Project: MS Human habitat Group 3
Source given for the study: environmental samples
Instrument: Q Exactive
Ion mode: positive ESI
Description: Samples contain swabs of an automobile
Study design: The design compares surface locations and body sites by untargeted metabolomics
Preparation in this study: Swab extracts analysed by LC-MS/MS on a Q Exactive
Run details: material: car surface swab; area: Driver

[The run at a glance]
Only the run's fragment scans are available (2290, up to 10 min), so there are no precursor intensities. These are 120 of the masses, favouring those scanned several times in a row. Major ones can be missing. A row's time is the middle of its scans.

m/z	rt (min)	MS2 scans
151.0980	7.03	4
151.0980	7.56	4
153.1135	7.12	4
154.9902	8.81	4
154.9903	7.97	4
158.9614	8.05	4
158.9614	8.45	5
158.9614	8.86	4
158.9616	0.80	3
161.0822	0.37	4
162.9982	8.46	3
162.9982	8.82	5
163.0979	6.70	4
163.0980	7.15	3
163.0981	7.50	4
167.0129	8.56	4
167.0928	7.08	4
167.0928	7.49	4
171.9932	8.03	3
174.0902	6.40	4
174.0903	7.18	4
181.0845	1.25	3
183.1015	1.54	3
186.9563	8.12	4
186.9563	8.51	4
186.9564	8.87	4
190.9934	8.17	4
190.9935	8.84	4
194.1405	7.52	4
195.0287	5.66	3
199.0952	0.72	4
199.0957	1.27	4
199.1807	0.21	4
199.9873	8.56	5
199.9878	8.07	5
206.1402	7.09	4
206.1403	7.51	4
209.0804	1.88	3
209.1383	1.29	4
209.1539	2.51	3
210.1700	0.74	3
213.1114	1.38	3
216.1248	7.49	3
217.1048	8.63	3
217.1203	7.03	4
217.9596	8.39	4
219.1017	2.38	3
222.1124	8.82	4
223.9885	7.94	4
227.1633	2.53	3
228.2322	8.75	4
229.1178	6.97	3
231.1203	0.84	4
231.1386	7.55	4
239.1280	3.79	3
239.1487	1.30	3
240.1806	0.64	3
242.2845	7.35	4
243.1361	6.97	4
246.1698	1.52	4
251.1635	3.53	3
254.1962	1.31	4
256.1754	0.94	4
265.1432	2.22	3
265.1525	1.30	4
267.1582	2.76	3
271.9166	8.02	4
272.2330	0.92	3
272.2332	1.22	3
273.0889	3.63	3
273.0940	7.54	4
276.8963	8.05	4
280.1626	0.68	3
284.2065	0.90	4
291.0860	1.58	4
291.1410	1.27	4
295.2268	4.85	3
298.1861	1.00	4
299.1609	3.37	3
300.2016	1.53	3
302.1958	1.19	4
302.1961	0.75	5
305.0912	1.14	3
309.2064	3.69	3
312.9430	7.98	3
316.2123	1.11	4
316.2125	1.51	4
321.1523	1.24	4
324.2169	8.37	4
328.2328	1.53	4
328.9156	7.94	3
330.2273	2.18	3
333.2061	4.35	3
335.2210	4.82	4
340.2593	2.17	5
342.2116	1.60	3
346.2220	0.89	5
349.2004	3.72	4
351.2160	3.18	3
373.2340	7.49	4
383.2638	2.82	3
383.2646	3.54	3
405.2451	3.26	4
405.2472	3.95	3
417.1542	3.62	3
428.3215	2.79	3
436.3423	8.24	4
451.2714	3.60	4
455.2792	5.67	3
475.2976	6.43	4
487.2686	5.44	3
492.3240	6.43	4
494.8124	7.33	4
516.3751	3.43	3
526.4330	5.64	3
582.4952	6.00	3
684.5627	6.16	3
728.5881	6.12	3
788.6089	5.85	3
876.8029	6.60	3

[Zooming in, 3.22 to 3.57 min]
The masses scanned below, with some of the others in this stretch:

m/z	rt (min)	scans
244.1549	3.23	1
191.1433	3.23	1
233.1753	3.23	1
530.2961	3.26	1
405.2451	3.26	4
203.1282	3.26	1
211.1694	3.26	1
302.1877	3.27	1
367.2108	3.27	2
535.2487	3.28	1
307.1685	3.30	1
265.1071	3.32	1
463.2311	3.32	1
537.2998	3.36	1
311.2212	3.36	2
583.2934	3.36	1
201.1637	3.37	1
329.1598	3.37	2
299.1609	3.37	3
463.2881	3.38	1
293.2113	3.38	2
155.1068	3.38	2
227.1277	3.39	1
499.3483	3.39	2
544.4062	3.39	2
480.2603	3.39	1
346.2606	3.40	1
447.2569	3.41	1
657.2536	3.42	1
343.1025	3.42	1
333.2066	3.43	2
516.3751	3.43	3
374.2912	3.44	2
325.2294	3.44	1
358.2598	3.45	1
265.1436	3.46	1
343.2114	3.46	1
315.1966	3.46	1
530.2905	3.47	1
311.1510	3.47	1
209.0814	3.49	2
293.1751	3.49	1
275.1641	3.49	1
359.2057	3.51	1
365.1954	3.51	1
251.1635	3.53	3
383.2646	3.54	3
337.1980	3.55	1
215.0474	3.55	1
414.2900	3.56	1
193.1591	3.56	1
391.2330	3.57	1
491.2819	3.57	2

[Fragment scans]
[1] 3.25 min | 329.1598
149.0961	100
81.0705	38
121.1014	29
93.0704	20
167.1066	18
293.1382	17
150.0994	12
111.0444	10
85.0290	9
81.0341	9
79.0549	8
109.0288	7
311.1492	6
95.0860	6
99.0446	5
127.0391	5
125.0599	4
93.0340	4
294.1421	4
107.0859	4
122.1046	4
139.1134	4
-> Ion formula C16H25O7+; adduct and structure open.
Fragment ions:
311.1492 C16H23O6+ (loss of H2O)
293.1382 C16H21O5+ (loss of 2 H2O)
167.1066 C10H15O2+ (loss of C6H10O5)
149.0961 C10H13O+ (loss of C6H12O6)
127.0391 C6H7O3+
125.0599 C7H9O2+
121.1014 C9H13+
111.0444 C6H7O2+
109.0288 C6H5O2+
107.0859 C8H11+
99.0446 C5H7O2+
95.0860 C7H11+
93.0704 C7H9+
93.0340 C6H5O+
85.0290 C4H5O2+
81.0705 C6H9+
81.0341 C5H5O+
79.0549 C6H7+

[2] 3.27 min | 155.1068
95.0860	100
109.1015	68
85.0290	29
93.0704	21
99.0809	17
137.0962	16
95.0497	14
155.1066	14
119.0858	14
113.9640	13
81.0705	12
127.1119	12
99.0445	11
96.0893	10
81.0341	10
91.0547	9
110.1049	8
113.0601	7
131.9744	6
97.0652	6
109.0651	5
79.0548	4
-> Ion formula C9H15O2+; adduct and structure open.
Fragment ions:
155.1066 precursor
137.0962 C9H13O+ (loss of H2O)
127.1119 C8H15O+ (loss of CO)
119.0858 C9H11+ (loss of 2 H2O)
113.0601 C6H9O2+ (loss of C3H6)
109.1015 C8H13+ (loss of CH2O2)
109.0651 C7H9O+ (loss of C2H6O)
99.0809 C6H11O+ (loss of C3H4O)
99.0445 C5H7O2+ (loss of C4H8)
97.0652 C6H9O+ (loss of C3H6O)
95.0860 C7H11+ (loss of C2H4O2)
95.0497 C6H7O+ (loss of C3H8O)
93.0704 C7H9+ (loss of C2H6O2)
91.0547 C7H7+
85.0290 C4H5O2+ (loss of C5H10)
81.0705 C6H9+ (loss of C3H6O2)
81.0341 C5H5O+ (loss of C4H10O)
79.0548 C6H7+ (loss of C3H8O2)

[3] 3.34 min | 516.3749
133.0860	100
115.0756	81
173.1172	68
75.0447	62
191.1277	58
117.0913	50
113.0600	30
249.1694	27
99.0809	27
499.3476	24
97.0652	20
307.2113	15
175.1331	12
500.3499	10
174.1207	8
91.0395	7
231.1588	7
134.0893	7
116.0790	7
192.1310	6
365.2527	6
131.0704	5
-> Ion C24H54NO10+, likely [M+NH4]+ of C24H50O10; structure open.
Fragment ions:
499.3476 C24H51O10+ (loss of NH3)
249.1694 C12H25O5+
231.1588 C12H23O4+
191.1277 C9H19O4+
175.1331 C9H19O3+
173.1172 C9H17O3+
131.0704 C6H11O3+
117.0913 C6H13O2+
115.0756 C6H11O2+
113.0600 C6H9O2+
99.0809 C6H11O+
97.0652 C6H9O+
91.0395 C3H7O3+
75.0447 C3H7O2+

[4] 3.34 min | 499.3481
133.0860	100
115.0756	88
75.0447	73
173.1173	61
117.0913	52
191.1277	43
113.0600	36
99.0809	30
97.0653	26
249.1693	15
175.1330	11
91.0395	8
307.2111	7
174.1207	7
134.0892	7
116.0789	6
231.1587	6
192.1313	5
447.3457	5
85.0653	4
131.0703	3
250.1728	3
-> Elutes with scan 3, and together they fit one molecule, C24H50O10, as [M+NH4]+ there and [M+H]+ here. That would make the ion C24H51O10+.
Fragment ions:
307.2111 C15H31O6+ (loss of C9H20O4)
249.1693 C12H25O5+
231.1587 C12H23O4+
191.1277 C9H19O4+
175.1330 C9H19O3+
173.1173 C9H17O3+
117.0913 C6H13O2+
115.0756 C6H11O2+
113.0600 C6H9O2+
99.0809 C6H11O+
97.0653 C6H9O+
91.0395 C3H7O3+
75.0447 C3H7O2+

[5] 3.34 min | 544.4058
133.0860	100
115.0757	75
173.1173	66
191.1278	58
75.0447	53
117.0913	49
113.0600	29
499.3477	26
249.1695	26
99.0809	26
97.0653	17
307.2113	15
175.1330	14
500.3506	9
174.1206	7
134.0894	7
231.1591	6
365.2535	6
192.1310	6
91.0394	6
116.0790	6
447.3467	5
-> Ion C26H58NO10+, likely [M+NH4]+ of C26H54O10; structure open.
Fragment ions:
499.3477 C24H51O10+ (loss of C2H7N)
249.1695 C12H25O5+
231.1591 C12H23O4+
191.1278 C9H19O4+
175.1330 C9H19O3+
173.1173 C9H17O3+
117.0913 C6H13O2+
115.0757 C6H11O2+
113.0600 C6H9O2+
99.0809 C6H11O+
97.0653 C6H9O+
91.0394 C3H7O3+
75.0447 C3H7O2+

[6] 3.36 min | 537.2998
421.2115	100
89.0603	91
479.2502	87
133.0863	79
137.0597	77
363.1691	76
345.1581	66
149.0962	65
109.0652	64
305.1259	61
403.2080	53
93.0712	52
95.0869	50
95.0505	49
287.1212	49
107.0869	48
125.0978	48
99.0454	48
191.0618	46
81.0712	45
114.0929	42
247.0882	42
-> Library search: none. No formula scored well. Fragments with one fitting formula: 149.0962 C10H13O+, 109.0652 C7H9O+, 89.0603 C4H9O2+. Commonly read as 89.0603 (polyethylene glycol unit), though other structures fit.

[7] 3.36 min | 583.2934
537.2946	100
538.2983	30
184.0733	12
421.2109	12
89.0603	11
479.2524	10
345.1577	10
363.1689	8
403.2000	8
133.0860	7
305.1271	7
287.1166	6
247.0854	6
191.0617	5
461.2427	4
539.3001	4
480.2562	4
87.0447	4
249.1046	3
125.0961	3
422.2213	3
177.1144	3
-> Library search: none. No formula scored well. Fragments with one fitting formula: 89.0603 C4H9O2+.

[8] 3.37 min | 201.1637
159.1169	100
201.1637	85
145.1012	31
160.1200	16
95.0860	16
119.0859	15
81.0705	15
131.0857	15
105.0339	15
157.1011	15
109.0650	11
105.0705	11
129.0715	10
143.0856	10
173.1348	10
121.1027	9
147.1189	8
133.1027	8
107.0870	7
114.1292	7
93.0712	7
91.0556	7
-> Ion formula C15H21+; adduct and structure open.
Fragment ions:
201.1637 precursor
159.1169 C12H15+ (loss of C3H6)
157.1011 C12H13+ (loss of C3H8)
145.1012 C11H13+ (loss of C4H8)
143.0856 C11H11+ (loss of C4H10)
131.0857 C10H11+ (loss of C5H10)
119.0859 C9H11+ (loss of C6H10)
105.0705 C8H9+ (loss of C7H12)
95.0860 C7H11+ (loss of C8H10)
81.0705 C6H9+ (loss of C9H12)

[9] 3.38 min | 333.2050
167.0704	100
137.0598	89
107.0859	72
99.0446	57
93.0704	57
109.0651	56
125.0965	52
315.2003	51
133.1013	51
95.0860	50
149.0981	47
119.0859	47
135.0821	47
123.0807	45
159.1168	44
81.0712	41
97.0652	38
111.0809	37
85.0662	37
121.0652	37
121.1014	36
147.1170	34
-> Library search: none. No formula scored well. Fragments with one fitting formula: 159.1168 C12H15+, 147.1170 C11H15+, 125.0965 C8H13O+, 123.0807 C8H11O+, 121.1014 C9H13+, 121.0652 C8H9O+, 119.0859 C9H11+, 111.0809 C7H11O+, 109.0651 C7H9O+, 107.0859 C8H11+, 99.0446 C5H7O2+, 97.0652 C6H9O+, 95.0860 C7H11+, 93.0704 C7H9+.

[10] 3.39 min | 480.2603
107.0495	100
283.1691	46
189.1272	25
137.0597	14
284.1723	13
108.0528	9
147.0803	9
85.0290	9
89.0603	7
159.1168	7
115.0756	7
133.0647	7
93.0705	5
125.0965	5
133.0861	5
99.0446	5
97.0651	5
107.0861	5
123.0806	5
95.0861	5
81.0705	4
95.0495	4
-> Tentative: 2-[1,7-bis(4-hydroxyphenyl)heptan-3-yloxy]-6-(hydroxymethyl)oxane-3,4,5-triol (C25H34O8, [M+NH4]+), OCC1OC(OC(CCCCc2ccc(O)cc2)CCc2ccc(O)cc2)C(O)C(O)C1O, or a close isomer. Compound class: Phenylpropanoids and polyketides > Diarylheptanoids.
Fragment ions:
283.1691 C19H23O2+ (loss of C6H15NO6)
189.1272 C13H17O+
147.0803 C10H11O+
133.0647 C9H9O+
107.0495 C7H7O+
85.0290 C4H5O2+

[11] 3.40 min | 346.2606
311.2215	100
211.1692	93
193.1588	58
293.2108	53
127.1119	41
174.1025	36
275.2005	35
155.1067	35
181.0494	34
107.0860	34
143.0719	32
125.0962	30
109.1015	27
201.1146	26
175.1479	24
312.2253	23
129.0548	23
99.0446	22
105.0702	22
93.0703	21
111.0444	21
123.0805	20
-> Ion C18H36NO5+, likely [M+NH4]+ of C18H32O5; structure open.
Fragment ions:
311.2215 C18H31O4+ (loss of H2O + NH3)
293.2108 C18H29O3+ (loss of 2 H2O + NH3)
275.2005 C18H27O2+
211.1692 C13H23O2+ (loss of C5H13NO3)
175.1479 C13H19+
155.1067 C9H15O2+ (loss of C9H21NO3)
129.0548 C6H9O3+
127.1119 C8H15O+
125.0962 C8H13O+
123.0805 C8H11O+
111.0444 C6H7O2+
109.1015 C8H13+
107.0860 C8H11+
105.0702 C8H9+
99.0446 C5H7O2+
93.0703 C7H9+

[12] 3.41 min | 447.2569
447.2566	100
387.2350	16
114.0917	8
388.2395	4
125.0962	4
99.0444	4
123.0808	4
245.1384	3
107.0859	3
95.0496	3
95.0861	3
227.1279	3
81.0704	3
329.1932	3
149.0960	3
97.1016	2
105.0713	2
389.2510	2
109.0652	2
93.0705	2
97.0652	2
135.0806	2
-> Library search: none. No formula scored well. Precursor loses C2H4O2 to 387.2350. Fragments with one fitting formula: 135.0806 C9H11O+, 125.0962 C8H13O+, 123.0808 C8H11O+, 114.0917 C6H12NO+, 109.0652 C7H9O+, 107.0859 C8H11+, 99.0444 C5H7O2+, 97.1016 C7H13+, 97.0652 C6H9O+, 95.0861 C7H11+, 95.0496 C6H7O+, 93.0705 C7H9+, 81.0704 C6H9+.

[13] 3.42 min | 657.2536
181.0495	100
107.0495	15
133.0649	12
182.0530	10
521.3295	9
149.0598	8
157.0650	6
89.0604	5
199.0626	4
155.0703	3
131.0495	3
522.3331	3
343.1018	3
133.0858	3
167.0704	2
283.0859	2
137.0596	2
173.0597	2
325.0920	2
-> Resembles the [M+H]+ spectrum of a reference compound (O=C(CCc1ccc(O)cc1)CC(CCc1ccc(O)cc1)OC1OC(COC(=O)C=Cc2ccc(O)cc2)C(O)C(O)C1O, m/z 623.2487); the precursor differs by +H2O2. Formula C34H40O13, [M+H]+. Likely change: two hydroxyls across a double bond. The formula is firmer than the structure.
Fragment ions:
325.0920 C15H17O8+
181.0495 C9H9O4+
173.0597 C11H9O2+
167.0704 C9H11O3+
157.0650 C11H9O+
149.0598 C9H9O2+
133.0649 C9H9O+
131.0495 C9H7O+
107.0495 C7H7O+

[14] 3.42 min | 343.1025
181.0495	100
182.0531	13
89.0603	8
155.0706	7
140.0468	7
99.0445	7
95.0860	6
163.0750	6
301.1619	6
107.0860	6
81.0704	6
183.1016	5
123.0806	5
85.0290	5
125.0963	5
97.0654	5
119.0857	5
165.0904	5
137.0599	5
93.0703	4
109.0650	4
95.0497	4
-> Ion formula probably C15H19O9+.
Fragment ions:
183.1016 C10H15O3+ (loss of C5H4O6)
181.0495 C9H9O4+ (loss of C6H10O5)
165.0904 C10H13O2+ (loss of C5H6O7)
163.0750 C10H11O2+ (loss of C5H8O7)
155.0706 C8H11O3+ (loss of C7H8O6)
137.0599 C8H9O2+
125.0963 C8H13O+
123.0806 C8H11O+
119.0857 C9H11+
109.0650 C7H9O+
107.0860 C8H11+
99.0445 C5H7O2+
97.0654 C6H9O+
95.0860 C7H11+
95.0497 C6H7O+
93.0703 C7H9+
89.0603 C4H9O2+
85.0290 C4H5O2+
81.0704 C6H9+

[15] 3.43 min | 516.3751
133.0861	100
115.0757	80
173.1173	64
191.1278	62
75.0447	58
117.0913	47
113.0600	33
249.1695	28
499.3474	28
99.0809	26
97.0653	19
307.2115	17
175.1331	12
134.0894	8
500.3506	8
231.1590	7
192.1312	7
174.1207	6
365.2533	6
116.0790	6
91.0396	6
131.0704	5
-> Ion C24H54NO10+, likely [M+NH4]+ of C24H50O10; structure open.
Fragment ions:
499.3474 C24H51O10+ (loss of NH3)
249.1695 C12H25O5+
231.1590 C12H23O4+
191.1278 C9H19O4+
175.1331 C9H19O3+
173.1173 C9H17O3+
131.0704 C6H11O3+
117.0913 C6H13O2+
115.0757 C6H11O2+
113.0600 C6H9O2+
99.0809 C6H11O+
97.0653 C6H9O+
91.0396 C3H7O3+
75.0447 C3H7O2+

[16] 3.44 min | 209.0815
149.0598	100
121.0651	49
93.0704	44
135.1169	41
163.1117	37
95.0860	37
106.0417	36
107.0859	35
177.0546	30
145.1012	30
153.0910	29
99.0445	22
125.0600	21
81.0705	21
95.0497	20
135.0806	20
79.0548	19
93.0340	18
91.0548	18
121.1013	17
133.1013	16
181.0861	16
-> Ion formula C11H13O4+; adduct and structure open.
Fragment ions:
181.0861 C10H13O3+ (loss of CO)
177.0546 C10H9O3+ (loss of CH4O)
153.0910 C9H13O2+ (loss of C2O2)
149.0598 C9H9O2+ (loss of C2H4O2)
135.0806 C9H11O+ (loss of C2H2O3)
125.0600 C7H9O2+ (loss of C4H4O2)
121.1013 C9H13+ (loss of C2O4)
121.0651 C8H9O+ (loss of C3H4O3)
107.0859 C8H11+ (loss of C3H2O4)
106.0417 C7H6O+•
99.0445 C5H7O2+ (loss of C6H6O2)
95.0860 C7H11+ (loss of C4H2O4)
95.0497 C6H7O+ (loss of C5H6O3)
93.0704 C7H9+ (loss of C4H4O4)
93.0340 C6H5O+ (loss of C5H8O3)
91.0548 C7H7+ (loss of C4H6O4)
81.0705 C6H9+ (loss of C5H4O4)
79.0548 C6H7+ (loss of C5H6O4)

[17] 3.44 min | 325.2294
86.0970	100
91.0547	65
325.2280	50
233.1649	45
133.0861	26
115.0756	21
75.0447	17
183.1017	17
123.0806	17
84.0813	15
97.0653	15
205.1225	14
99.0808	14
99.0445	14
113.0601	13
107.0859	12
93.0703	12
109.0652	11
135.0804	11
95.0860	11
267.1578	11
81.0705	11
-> [M]+ of C21H29N2O, probably Denatonium, CC[N+](CC)(CC(=O)Nc1c(C)cccc1C)Cc1ccccc1.
Fragment ions:
325.2280 precursor
233.1649 C14H21N2O+ (loss of C7H8)
135.0804 C9H11O+ (loss of C12H18N2)
123.0806 C8H11O+
109.0652 C7H9O+
107.0859 C8H11+
99.0808 C6H11O+
97.0653 C6H9O+
95.0860 C7H11+
93.0703 C7H9+
91.0547 C7H7+ benzyl/tropylium
86.0970 C5H12N+
84.0813 C5H10N+
81.0705 C6H9+
Ranked candidates for C21H29N2O [M]+:
Denatonium, CC[N+](CC)(CC(=O)Nc1c(C)cccc1C)Cc1ccccc1: 79%
other: 21%

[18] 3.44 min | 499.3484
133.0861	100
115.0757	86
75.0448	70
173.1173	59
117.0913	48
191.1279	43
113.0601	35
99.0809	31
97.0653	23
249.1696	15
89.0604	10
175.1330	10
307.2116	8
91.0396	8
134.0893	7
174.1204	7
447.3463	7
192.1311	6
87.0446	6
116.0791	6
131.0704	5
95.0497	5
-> Comes out with scan 3, and together they fit one molecule, C24H50O10, as [M+NH4]+ there and [M+H]+ here. So this ion is probably C24H51O10+.
Fragment ions:
307.2116 C15H31O6+ (loss of C9H20O4)
249.1696 C12H25O5+
191.1279 C9H19O4+
175.1330 C9H19O3+
173.1173 C9H17O3+
131.0704 C6H11O3+
117.0913 C6H13O2+
115.0757 C6H11O2+
113.0601 C6H9O2+
99.0809 C6H11O+
97.0653 C6H9O+
95.0497 C6H7O+
91.0396 C3H7O3+
89.0604 C4H9O2+
87.0446 C4H7O2+
75.0448 C3H7O2+

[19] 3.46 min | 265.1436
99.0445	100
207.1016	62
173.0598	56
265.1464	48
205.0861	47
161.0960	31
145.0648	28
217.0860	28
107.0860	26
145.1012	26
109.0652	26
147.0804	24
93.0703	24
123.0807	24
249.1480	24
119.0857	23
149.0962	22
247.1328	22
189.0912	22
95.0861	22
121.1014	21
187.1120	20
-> Formula only (level 4): ion C15H21O4+; adduct uncertain.
Fragment ions:
265.1464 precursor
247.1328 C15H19O3+ (loss of H2O)
217.0860 C13H13O3+
207.1016 C12H15O3+ (loss of C3H6O)
205.0861 C12H13O3+ (loss of C3H8O)
189.0912 C12H13O2+ (loss of C3H8O2)
187.1120 C13H15O+ (loss of C2H6O3)
161.0960 C11H13O+ (loss of C4H8O3)
149.0962 C10H13O+ (loss of C5H8O3)
147.0804 C10H11O+ (loss of C5H10O3)
145.1012 C11H13+ (loss of C4H8O4)
145.0648 C10H9O+ (loss of C5H12O3)
123.0807 C8H11O+ (loss of C7H10O3)
121.1014 C9H13+ (loss of C6H8O4)
119.0857 C9H11+ (loss of C6H10O4)
109.0652 C7H9O+ (loss of C8H12O3)
107.0860 C8H11+ (loss of C7H10O4)
99.0445 C5H7O2+ (loss of C10H14O2)
95.0861 C7H11+ (loss of C8H10O4)
93.0703 C7H9+ (loss of C8H12O4)

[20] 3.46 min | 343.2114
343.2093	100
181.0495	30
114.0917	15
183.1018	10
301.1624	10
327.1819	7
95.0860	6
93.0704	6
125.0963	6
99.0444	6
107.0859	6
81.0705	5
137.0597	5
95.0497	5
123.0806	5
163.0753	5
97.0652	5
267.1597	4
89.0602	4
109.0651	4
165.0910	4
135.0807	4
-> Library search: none. No formula scored well. Fragments with one fitting formula: 135.0807 C9H11O+, 125.0963 C8H13O+, 123.0806 C8H11O+, 114.0917 C6H12NO+, 109.0651 C7H9O+, 107.0859 C8H11+, 99.0444 C5H7O2+, 97.0652 C6H9O+, 95.0860 C7H11+, 95.0497 C6H7O+, 93.0704 C7H9+, 89.0602 C4H9O2+, 81.0705 C6H9+.

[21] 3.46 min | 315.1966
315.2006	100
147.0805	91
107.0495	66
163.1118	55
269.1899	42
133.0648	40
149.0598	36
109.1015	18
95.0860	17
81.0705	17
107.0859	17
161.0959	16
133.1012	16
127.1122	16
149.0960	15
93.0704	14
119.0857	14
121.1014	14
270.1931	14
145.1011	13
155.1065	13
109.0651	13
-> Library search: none. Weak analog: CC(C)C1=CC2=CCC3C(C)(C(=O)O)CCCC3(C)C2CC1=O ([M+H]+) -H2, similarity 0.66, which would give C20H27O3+. Ranked ion formulas (unconfirmed): C20H27O3+, score 0.86. Assuming C20H27O3+: fragment formulas: 269.1899 C19H25O+, 163.1118 C11H15O+, 161.0959 C11H13O+, 155.1065 C9H15O2+, 149.0960 C10H13O+, 149.0598 C9H9O2+, 147.0805 C10H11O+, 145.1011 C11H13+, 133.0648 C9H9O+, 127.1122 C8H15O+, 121.1014 C9H13+, 119.0857 C9H11+, 109.1015 C8H13+, 109.0651 C7H9O+, 107.0859 C8H11+, 107.0495 C7H7O+, 95.0860 C7H11+, 93.0704 C7H9+, 81.0705 C6H9+.

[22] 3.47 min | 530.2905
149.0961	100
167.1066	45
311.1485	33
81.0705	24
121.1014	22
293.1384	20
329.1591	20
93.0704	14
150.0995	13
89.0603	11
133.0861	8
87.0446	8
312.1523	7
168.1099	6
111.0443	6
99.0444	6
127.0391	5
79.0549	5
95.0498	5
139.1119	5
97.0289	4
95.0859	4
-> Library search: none. No formula scored well. Fragments with one fitting formula: 149.0961 C10H13O+, 127.0391 C6H7O3+, 121.1014 C9H13+, 111.0443 C6H7O2+, 99.0444 C5H7O2+, 93.0704 C7H9+, 89.0603 C4H9O2+, 87.0446 C4H7O2+, 81.0705 C6H9+.

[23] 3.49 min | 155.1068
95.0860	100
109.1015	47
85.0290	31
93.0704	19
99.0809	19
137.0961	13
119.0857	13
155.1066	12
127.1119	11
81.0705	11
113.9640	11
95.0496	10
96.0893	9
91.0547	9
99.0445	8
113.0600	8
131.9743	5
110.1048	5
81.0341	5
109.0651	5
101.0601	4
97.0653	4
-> Ion formula C9H15O2+; adduct and structure open.
Fragment ions:
155.1066 precursor
137.0961 C9H13O+ (loss of H2O)
127.1119 C8H15O+ (loss of CO)
119.0857 C9H11+ (loss of 2 H2O)
113.0600 C6H9O2+ (loss of C3H6)
109.1015 C8H13+ (loss of CH2O2)
109.0651 C7H9O+ (loss of C2H6O)
101.0601 C5H9O2+ (loss of C4H6)
99.0809 C6H11O+ (loss of C3H4O)
99.0445 C5H7O2+ (loss of C4H8)
95.0860 C7H11+ (loss of C2H4O2)
95.0496 C6H7O+ (loss of C3H8O)
93.0704 C7H9+ (loss of C2H6O2)
91.0547 C7H7+
85.0290 C4H5O2+ (loss of C5H10)
81.0705 C6H9+ (loss of C3H6O2)
81.0341 C5H5O+ (loss of C4H10O)

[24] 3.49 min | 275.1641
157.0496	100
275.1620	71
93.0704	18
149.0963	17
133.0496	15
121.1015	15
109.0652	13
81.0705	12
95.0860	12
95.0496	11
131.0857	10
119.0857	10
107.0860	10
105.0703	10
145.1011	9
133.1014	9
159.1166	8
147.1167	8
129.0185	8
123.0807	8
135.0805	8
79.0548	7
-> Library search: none. No formula scored well. Fragments with one fitting formula: 159.1166 C12H15+, 149.0963 C10H13O+, 147.1167 C11H15+, 145.1011 C11H13+, 135.0805 C9H11O+, 131.0857 C10H11+, 123.0807 C8H11O+, 121.1015 C9H13+, 119.0857 C9H11+, 109.0652 C7H9O+, 107.0860 C8H11+, 105.0703 C8H9+, 95.0860 C7H11+, 95.0496 C6H7O+, 93.0704 C7H9+, 81.0705 C6H9+, 79.0548 C6H7+.

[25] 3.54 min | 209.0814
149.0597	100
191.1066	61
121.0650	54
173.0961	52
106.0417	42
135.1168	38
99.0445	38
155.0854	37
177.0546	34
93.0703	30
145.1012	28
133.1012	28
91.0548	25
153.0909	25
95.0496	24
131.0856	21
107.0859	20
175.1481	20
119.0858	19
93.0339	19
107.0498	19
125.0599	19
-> Ion formula C11H13O4+; adduct and structure open.
Fragment ions:
177.0546 C10H9O3+ (loss of CH4O)
153.0909 C9H13O2+ (loss of C2O2)
149.0597 C9H9O2+ (loss of C2H4O2)
131.0856 C10H11+ (loss of CH2O4)
125.0599 C7H9O2+ (loss of C4H4O2)
121.0650 C8H9O+ (loss of C3H4O3)
119.0858 C9H11+ (loss of C2H2O4)
107.0859 C8H11+ (loss of C3H2O4)
107.0498 C7H7O+ (loss of C4H6O3)
106.0417 C7H6O+•
99.0445 C5H7O2+ (loss of C6H6O2)
95.0496 C6H7O+ (loss of C5H6O3)
93.0703 C7H9+ (loss of C4H4O4)
93.0339 C6H5O+ (loss of C5H8O3)
91.0548 C7H7+ (loss of C4H6O4)

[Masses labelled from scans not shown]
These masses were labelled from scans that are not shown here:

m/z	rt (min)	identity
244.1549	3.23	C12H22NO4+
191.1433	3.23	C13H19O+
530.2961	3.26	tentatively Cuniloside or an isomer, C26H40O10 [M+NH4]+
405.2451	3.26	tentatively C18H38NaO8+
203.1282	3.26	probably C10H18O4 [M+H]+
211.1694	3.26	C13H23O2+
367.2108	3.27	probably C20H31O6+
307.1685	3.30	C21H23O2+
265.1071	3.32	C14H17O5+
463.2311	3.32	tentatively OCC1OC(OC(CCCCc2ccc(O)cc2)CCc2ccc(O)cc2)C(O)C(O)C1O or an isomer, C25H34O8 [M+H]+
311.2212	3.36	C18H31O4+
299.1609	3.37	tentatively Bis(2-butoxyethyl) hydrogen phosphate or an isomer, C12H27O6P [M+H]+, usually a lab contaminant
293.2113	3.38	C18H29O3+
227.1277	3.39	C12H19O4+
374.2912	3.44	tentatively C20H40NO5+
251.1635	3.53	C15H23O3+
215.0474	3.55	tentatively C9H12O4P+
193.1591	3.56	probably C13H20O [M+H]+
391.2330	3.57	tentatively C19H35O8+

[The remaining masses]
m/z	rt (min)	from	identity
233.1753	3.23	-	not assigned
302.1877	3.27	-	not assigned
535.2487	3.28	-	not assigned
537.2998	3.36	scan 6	not assigned
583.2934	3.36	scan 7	not assigned
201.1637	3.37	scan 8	C15H21+
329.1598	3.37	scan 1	C16H25O7+
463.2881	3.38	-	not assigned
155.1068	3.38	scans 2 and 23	C9H15O2+
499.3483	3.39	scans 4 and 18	probably C24H50O10 [M+H]+
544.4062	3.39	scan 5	probably C26H54O10 [M+NH4]+
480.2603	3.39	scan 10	tentatively 2-[1,7-bis(4-hydroxyphenyl)heptan-3-yloxy]-6-(hydroxymethyl)oxane-3,4,5-triol or an isomer, C25H34O8 [M+NH4]+
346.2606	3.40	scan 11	probably C18H32O5 [M+NH4]+
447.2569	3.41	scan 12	not assigned
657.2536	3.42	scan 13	probably C34H40O13 [M+H]+
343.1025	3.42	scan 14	tentatively C15H19O9+
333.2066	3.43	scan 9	not assigned
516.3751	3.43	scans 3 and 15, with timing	probably [M+NH4]+ of the molecule that gives 499.3483 (C24H50O10)
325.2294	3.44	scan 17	likely Denatonium, C21H29N2O [M]+, usually a lab contaminant
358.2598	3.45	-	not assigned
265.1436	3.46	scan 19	C15H21O4+
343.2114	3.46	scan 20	not assigned
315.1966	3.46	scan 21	not assigned
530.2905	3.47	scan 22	not assigned
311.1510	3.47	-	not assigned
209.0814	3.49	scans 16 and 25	C11H13O4+
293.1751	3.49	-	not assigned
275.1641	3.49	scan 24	not assigned
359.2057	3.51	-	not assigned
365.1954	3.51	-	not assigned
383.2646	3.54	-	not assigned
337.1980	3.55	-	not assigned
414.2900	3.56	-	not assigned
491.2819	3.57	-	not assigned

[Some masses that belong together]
- At 3.39 min, 2 masses probably come from one molecule, C24H50O10: 499.3483 [M+H]+ and 516.3751 [M+NH4]+.